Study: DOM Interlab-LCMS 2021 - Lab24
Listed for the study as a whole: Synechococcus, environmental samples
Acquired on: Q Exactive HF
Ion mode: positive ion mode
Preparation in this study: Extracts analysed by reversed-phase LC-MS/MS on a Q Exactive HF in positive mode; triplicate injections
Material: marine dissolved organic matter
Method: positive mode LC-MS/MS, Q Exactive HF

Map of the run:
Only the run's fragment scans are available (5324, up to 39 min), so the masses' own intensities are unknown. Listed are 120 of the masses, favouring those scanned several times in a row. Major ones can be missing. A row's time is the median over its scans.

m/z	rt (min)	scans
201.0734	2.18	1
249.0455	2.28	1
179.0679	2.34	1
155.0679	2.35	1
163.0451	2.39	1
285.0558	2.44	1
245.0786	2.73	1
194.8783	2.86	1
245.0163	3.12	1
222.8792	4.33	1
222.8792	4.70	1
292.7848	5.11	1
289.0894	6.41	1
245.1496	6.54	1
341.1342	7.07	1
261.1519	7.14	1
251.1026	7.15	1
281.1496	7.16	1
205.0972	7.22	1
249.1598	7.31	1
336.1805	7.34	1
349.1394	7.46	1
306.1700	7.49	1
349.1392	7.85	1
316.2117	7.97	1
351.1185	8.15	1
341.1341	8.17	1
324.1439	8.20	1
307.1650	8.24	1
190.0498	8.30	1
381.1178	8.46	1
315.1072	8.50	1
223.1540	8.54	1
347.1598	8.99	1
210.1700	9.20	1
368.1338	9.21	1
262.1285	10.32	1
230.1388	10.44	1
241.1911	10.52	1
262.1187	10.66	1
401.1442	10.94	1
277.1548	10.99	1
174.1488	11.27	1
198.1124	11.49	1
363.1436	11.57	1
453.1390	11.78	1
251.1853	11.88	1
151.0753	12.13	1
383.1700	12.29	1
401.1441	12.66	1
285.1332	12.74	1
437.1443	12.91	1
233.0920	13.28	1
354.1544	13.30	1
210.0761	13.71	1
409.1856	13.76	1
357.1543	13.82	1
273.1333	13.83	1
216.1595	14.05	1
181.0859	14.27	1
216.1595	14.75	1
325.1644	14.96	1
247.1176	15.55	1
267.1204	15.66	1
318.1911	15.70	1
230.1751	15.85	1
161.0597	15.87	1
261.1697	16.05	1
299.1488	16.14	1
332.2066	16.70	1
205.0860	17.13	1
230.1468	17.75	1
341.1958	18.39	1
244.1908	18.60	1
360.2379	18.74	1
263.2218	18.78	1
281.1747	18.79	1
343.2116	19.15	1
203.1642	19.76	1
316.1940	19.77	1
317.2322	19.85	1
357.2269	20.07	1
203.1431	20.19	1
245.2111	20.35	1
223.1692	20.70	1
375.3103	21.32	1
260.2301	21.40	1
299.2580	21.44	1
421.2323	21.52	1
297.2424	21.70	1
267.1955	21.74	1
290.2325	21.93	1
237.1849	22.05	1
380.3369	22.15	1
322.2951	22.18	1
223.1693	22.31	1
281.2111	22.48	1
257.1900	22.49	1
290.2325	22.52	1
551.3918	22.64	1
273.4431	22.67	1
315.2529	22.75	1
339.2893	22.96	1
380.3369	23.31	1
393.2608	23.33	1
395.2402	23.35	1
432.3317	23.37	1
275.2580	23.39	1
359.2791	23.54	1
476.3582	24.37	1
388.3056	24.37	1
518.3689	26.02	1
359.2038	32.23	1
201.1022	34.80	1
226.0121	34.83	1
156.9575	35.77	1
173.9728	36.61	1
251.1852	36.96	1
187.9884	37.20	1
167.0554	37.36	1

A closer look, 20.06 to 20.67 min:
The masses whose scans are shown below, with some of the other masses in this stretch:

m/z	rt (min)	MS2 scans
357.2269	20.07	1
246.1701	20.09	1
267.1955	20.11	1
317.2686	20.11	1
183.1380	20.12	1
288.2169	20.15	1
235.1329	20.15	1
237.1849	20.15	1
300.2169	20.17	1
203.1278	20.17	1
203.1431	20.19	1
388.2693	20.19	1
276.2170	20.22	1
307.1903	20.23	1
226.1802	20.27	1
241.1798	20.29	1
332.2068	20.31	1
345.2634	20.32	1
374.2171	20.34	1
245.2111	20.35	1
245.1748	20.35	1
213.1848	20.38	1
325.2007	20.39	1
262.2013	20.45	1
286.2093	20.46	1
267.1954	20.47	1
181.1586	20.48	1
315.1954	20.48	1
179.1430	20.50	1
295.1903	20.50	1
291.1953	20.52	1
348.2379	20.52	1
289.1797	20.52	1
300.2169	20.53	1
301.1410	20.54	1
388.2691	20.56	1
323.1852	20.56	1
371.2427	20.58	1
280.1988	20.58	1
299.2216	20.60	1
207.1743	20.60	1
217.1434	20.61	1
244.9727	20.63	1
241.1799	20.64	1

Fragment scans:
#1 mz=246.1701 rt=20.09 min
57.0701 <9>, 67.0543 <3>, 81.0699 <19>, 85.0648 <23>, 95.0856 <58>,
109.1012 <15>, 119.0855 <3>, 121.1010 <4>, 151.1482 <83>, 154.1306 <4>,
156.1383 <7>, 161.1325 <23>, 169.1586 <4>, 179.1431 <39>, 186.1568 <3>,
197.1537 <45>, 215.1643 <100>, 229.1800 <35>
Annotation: Assigned ions: 151.1482 C11H19+, 95.0856 C7H11+. Tentative composition C12H24NO4+.

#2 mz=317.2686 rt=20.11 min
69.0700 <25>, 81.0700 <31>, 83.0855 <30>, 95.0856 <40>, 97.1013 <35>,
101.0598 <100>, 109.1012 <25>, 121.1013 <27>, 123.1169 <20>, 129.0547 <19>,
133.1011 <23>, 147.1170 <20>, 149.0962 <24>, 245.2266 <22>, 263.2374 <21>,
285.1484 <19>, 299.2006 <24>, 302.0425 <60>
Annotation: Fragments: 101.0598 C5H9O2+, 95.0856 C7H11+. Tentatively 9,10-Dihydroxystearic acid, CCCCCCCCC(O)C(O)CCCCCCCC(=O)O or a related isomer (C18H36O4, [M+H]+).

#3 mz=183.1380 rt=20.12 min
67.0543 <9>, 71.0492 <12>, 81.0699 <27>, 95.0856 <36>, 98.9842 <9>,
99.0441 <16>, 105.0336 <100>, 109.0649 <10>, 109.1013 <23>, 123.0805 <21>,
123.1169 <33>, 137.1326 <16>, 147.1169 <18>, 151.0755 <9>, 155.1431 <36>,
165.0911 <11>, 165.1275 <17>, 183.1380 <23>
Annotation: The ion is C11H19O2+. May be an in-source fragment.

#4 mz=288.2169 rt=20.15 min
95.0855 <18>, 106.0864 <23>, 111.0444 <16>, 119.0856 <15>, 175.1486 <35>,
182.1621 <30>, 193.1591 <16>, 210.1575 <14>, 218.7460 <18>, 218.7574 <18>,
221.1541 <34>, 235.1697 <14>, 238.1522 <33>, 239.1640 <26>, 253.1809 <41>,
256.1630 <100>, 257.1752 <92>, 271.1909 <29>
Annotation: Peaks explained: 257.1752 C14H25O4+, 253.1809 C15H25O3+, 221.1541 C14H21O2+, 175.1486 C13H19+. The ion is C15H30NO4+.

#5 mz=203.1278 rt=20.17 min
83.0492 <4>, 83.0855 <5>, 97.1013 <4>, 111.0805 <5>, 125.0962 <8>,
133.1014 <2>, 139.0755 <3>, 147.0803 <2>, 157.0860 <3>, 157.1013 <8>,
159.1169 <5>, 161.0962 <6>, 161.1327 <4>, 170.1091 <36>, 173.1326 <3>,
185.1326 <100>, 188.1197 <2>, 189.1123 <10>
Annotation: Assigned ions: 189.1123 C9H17O4+, 125.0962 C8H13O+, 111.0805 C7H11O+, 97.1013 C7H13+, 83.0855 C6H11+, 83.0492 C5H7O+. Tentative composition C10H19O4+.

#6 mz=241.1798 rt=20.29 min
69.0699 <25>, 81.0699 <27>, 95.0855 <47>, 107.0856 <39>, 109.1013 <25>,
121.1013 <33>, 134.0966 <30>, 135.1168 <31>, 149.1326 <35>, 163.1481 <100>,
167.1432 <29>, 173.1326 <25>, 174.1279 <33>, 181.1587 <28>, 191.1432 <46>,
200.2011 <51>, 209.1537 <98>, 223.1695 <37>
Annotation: Ion C14H25O3+, likely [M+H]+ of C14H24O3; structure open.

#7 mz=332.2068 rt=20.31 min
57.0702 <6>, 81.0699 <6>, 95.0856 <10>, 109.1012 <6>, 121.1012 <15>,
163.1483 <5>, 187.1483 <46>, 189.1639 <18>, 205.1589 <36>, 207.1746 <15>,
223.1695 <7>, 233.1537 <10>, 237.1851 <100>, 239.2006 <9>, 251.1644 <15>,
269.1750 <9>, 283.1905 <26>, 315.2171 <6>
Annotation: Fragments: 237.1851 C15H25O2+, 207.1746 C14H23O+, 205.1589 C14H21O+, 189.1639 C14H21+, 187.1483 C14H19+, 121.1012 C9H13+. Tentative composition C16H30NO6+.

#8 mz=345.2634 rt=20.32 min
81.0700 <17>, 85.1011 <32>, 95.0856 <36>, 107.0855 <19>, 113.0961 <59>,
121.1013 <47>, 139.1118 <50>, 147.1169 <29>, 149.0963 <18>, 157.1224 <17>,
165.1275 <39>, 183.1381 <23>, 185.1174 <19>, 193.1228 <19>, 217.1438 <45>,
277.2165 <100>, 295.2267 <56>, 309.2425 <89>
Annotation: Tentatively the lipid FA 18:1;O3 methyl ester (C19H36O5, [M+H]+).

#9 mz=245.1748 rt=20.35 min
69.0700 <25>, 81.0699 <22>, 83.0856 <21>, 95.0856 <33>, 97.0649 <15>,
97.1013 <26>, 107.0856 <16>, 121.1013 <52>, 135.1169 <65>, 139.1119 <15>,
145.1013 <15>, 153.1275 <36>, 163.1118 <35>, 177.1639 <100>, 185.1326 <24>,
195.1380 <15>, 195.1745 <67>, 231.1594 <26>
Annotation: Ion C13H25O4+, likely [M+H]+ of C13H24O4; structure open.

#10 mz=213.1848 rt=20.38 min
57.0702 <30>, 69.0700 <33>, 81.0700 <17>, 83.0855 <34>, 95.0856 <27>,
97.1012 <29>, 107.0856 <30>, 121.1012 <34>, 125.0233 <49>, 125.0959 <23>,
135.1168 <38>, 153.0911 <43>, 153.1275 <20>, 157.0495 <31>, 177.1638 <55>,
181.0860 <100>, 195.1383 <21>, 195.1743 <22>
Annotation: Ion C13H25O2+, likely [M+H]+ of C13H24O2; structure open.

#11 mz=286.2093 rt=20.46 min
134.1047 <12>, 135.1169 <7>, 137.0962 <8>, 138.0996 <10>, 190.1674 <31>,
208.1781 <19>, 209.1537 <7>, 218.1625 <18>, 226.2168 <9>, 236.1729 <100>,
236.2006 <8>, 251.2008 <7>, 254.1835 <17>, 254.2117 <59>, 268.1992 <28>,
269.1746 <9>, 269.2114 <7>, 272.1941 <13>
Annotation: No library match. No confident formula. Losses from the precursor: H2O to 268.1992, CH4O to 254.1835.

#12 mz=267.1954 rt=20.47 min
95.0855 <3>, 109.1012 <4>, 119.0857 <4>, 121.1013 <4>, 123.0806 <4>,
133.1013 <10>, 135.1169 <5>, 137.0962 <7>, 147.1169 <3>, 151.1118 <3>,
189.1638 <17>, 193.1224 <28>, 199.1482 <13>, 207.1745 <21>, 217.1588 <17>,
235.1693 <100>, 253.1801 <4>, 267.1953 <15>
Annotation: Assigned ions: 235.1693 C15H23O2+, 193.1224 C12H17O2+. The ion is C16H27O3+.

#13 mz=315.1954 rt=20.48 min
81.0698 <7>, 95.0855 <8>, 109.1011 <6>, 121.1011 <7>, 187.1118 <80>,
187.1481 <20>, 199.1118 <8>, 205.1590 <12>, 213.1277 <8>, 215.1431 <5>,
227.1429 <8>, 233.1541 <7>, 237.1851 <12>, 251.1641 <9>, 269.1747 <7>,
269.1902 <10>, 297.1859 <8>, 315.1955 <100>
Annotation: The ion is C20H27O3+.

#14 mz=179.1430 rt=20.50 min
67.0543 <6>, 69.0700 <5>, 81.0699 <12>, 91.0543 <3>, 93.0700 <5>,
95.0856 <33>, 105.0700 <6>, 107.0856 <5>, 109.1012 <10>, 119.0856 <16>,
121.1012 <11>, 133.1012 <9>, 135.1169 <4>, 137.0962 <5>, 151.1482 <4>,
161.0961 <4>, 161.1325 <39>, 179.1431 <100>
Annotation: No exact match. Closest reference: 10-Hydroxydecanoic acid, O=C(O)CCCCCCCCCO ([M+H-2H2O]+ 153.1274), shifted by +26.0157 (+C2H2). That gives C12H19O+. Probably C2H2 more (two carbons and a double bond); the site is not known. The scaffold is a hypothesis.

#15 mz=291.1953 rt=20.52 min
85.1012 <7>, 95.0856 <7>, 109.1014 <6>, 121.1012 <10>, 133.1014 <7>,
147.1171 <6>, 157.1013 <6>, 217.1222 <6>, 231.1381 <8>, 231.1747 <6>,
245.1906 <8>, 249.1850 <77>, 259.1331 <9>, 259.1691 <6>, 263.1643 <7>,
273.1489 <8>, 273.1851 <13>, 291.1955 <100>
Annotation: Assigned ions: 273.1851 C18H25O2+, 249.1850 C16H25O2+, 245.1906 C17H25O+, 231.1381 C15H19O2+, 133.1014 C10H13+, 121.1012 C9H13+. The ion is C18H27O3+.

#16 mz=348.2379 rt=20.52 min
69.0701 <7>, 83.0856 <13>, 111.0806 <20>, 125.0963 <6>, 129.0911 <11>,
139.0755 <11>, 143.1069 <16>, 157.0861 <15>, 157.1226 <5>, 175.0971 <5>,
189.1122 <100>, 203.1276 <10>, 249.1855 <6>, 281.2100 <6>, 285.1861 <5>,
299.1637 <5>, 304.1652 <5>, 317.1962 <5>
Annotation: Assigned product ions: 189.1122 C9H17O4+, 143.1069 C8H15O2+, 111.0806 C7H11O+. Ion C17H34NO6+, likely [M+NH4]+ of C17H30O6; structure open.

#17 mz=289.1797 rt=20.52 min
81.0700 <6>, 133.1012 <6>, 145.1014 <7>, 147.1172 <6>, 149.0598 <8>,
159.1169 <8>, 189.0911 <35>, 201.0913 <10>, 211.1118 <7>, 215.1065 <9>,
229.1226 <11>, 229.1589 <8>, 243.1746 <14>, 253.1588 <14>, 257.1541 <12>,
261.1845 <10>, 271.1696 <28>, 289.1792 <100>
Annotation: The ion is C18H25O3+.

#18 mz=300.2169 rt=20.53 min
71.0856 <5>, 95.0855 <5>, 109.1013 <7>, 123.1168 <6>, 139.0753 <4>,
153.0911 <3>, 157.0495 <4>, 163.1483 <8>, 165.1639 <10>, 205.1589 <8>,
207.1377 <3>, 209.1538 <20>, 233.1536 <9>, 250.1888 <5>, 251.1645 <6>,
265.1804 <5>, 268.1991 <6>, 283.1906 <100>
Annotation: Peaks explained: 283.1906 C16H27O4+, 209.1538 C13H21O2+, 165.1639 C12H21+. The ion is C16H30NO4+.

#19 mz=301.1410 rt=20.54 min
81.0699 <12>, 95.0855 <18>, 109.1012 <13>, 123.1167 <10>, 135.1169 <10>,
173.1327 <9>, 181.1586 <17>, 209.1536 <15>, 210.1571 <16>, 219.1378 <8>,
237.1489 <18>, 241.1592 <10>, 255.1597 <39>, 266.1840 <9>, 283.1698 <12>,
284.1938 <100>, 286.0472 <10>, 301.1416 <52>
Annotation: The ion is C16H22NaO4+. This scan alone may not settle the call.

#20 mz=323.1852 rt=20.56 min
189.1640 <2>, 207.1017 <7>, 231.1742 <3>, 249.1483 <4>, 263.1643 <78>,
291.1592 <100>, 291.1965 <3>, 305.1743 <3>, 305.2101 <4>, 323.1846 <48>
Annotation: Peaks explained: 291.1592 C17H23O4+, 263.1643 C16H23O3+, 249.1483 C15H21O3+, 207.1017 C12H15O3+. Ion C18H27O5+, likely [M+H]+ of C18H26O5; structure open.

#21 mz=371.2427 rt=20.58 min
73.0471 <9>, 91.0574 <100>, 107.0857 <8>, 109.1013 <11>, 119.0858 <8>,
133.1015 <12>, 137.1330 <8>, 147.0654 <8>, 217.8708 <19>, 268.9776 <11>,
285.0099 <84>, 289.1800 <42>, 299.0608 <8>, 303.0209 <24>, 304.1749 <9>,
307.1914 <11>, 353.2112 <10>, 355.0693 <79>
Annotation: Likely siloxane background ion.

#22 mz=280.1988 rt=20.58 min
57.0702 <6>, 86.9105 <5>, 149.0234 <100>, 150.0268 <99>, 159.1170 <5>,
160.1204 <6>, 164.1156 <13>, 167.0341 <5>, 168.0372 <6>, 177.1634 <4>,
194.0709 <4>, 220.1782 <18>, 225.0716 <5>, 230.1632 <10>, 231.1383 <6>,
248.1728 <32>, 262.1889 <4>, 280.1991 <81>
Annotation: The ion is C17H27O3+. The selected precursor is its M+1 isotope peak.

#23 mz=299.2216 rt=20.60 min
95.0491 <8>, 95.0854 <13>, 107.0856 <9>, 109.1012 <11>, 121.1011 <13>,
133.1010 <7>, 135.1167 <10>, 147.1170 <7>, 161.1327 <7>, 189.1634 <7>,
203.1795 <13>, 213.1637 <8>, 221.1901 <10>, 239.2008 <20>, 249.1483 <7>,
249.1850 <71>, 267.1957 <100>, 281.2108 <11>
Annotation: Ion C17H31O4+, likely [M+H]+ of C17H30O4; structure open.

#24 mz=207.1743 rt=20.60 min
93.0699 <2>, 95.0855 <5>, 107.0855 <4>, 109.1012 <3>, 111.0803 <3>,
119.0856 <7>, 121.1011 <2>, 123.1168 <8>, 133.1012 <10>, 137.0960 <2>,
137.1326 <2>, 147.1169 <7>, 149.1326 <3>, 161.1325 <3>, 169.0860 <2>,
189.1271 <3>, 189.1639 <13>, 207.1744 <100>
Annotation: Assigned ions: 189.1639 C14H21+, 147.1169 C11H15+, 133.1012 C10H13+, 123.1168 C9H15+, 119.0856 C9H11+, 95.0855 C7H11+. Level 3: related to the [M+H]+ ion of b-Caryophyllene oxide, C=C1CCC2OC2(C)CCC2C1CC2(C)C, with -CH2 (-14.0157 Da). Ion C14H23O+, neutral C14H22O. Probably one CH2 fewer (demethylated form or lower homolog); the site is not known. The formula is firmer than the structure.

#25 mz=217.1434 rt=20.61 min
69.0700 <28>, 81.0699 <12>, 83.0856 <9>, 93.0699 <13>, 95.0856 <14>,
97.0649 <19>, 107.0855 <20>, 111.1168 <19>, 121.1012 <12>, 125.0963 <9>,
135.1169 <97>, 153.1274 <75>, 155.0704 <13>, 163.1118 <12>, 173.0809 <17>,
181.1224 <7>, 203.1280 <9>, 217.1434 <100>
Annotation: Fragment formulas: 153.1274 C10H17O+, 135.1169 C10H15+, 111.1168 C8H15+, 107.0855 C8H11+, 97.0649 C6H9O+, 69.0700 C5H9+. [M+H]+ of C11H20O4, probably Undecanedioic acid, O=C(O)CCCCCCCCCC(=O)O.
Structure candidates for C11H20O4 [M+H]+, most likely first:
Undecanedioic acid, O=C(O)CCCCCCCCCC(=O)O: 0.85
not listed: 0.15

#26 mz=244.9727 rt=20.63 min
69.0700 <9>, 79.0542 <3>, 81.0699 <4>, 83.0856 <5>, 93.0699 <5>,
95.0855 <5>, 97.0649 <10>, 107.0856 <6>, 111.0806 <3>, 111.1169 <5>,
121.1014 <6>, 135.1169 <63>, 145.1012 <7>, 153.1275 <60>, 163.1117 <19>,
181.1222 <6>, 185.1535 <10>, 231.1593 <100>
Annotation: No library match. No confident formula.

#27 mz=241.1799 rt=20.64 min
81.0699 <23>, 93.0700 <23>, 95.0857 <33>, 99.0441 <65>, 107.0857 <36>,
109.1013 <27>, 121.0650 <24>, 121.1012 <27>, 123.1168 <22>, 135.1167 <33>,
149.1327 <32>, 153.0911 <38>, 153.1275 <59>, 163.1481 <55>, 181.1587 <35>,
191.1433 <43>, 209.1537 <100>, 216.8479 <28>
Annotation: Peaks explained: 209.1537 C13H21O2+, 99.0441 C5H7O2+. Ion C14H25O3+, likely [M+H]+ of C14H24O3; structure open.

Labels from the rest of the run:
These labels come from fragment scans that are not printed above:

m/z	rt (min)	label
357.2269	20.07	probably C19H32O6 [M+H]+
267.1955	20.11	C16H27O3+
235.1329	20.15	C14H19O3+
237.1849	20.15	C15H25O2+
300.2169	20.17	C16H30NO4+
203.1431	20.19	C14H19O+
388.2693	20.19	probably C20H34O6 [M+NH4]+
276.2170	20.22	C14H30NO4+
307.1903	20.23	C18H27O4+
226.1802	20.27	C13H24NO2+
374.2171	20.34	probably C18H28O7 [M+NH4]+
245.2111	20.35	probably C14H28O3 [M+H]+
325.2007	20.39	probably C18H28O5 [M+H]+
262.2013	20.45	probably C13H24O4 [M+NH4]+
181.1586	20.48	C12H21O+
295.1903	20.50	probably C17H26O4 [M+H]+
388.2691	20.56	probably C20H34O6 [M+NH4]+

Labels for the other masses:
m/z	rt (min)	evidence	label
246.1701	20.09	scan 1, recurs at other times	tentatively C12H24NO4+ (perhaps background, or a peak's tail)
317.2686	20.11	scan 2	tentatively 9,10-Dihydroxystearic acid or an isomer, C18H36O4 [M+H]+
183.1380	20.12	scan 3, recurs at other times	C11H19O2+ (perhaps background, or a peak's tail)
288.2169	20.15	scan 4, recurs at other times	C15H30NO4+ (perhaps background, or a peak's tail)
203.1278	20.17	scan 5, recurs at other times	tentatively C10H19O4+ (perhaps background, or a peak's tail)
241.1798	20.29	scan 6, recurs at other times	probably C14H24O3 [M+H]+ (perhaps background, or a peak's tail)
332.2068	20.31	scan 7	tentatively C16H30NO6+
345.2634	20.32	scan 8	tentatively FA 18:1;O3 methyl ester, C19H36O5 [M+H]+
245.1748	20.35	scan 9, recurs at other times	probably C13H24O4 [M+H]+ (perhaps background, or a peak's tail)
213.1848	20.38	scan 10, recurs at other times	probably C13H24O2 [M+H]+ (perhaps background, or a peak's tail)
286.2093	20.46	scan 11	unknown
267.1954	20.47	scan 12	C16H27O3+
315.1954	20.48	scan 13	C20H27O3+
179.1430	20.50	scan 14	C12H19O+
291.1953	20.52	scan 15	C18H27O3+
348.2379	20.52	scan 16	probably C17H30O6 [M+NH4]+
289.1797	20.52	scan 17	C18H25O3+
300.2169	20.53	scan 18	C16H30NO4+
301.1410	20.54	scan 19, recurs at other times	probably C16H22NaO4+ (perhaps background, or a peak's tail)
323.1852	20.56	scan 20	probably C18H26O5 [M+H]+
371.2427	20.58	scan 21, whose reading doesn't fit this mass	unknown
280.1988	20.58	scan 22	perhaps an isotope peak of C17H27O3+
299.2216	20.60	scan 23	probably C17H30O4 [M+H]+
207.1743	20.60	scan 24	probably C14H22O [M+H]+
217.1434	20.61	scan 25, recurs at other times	likely Undecanedioic acid, C11H20O4 [M+H]+ (perhaps background, or a peak's tail)
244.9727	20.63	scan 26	unknown
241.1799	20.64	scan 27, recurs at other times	probably C14H24O3 [M+H]+ (perhaps background, or a peak's tail)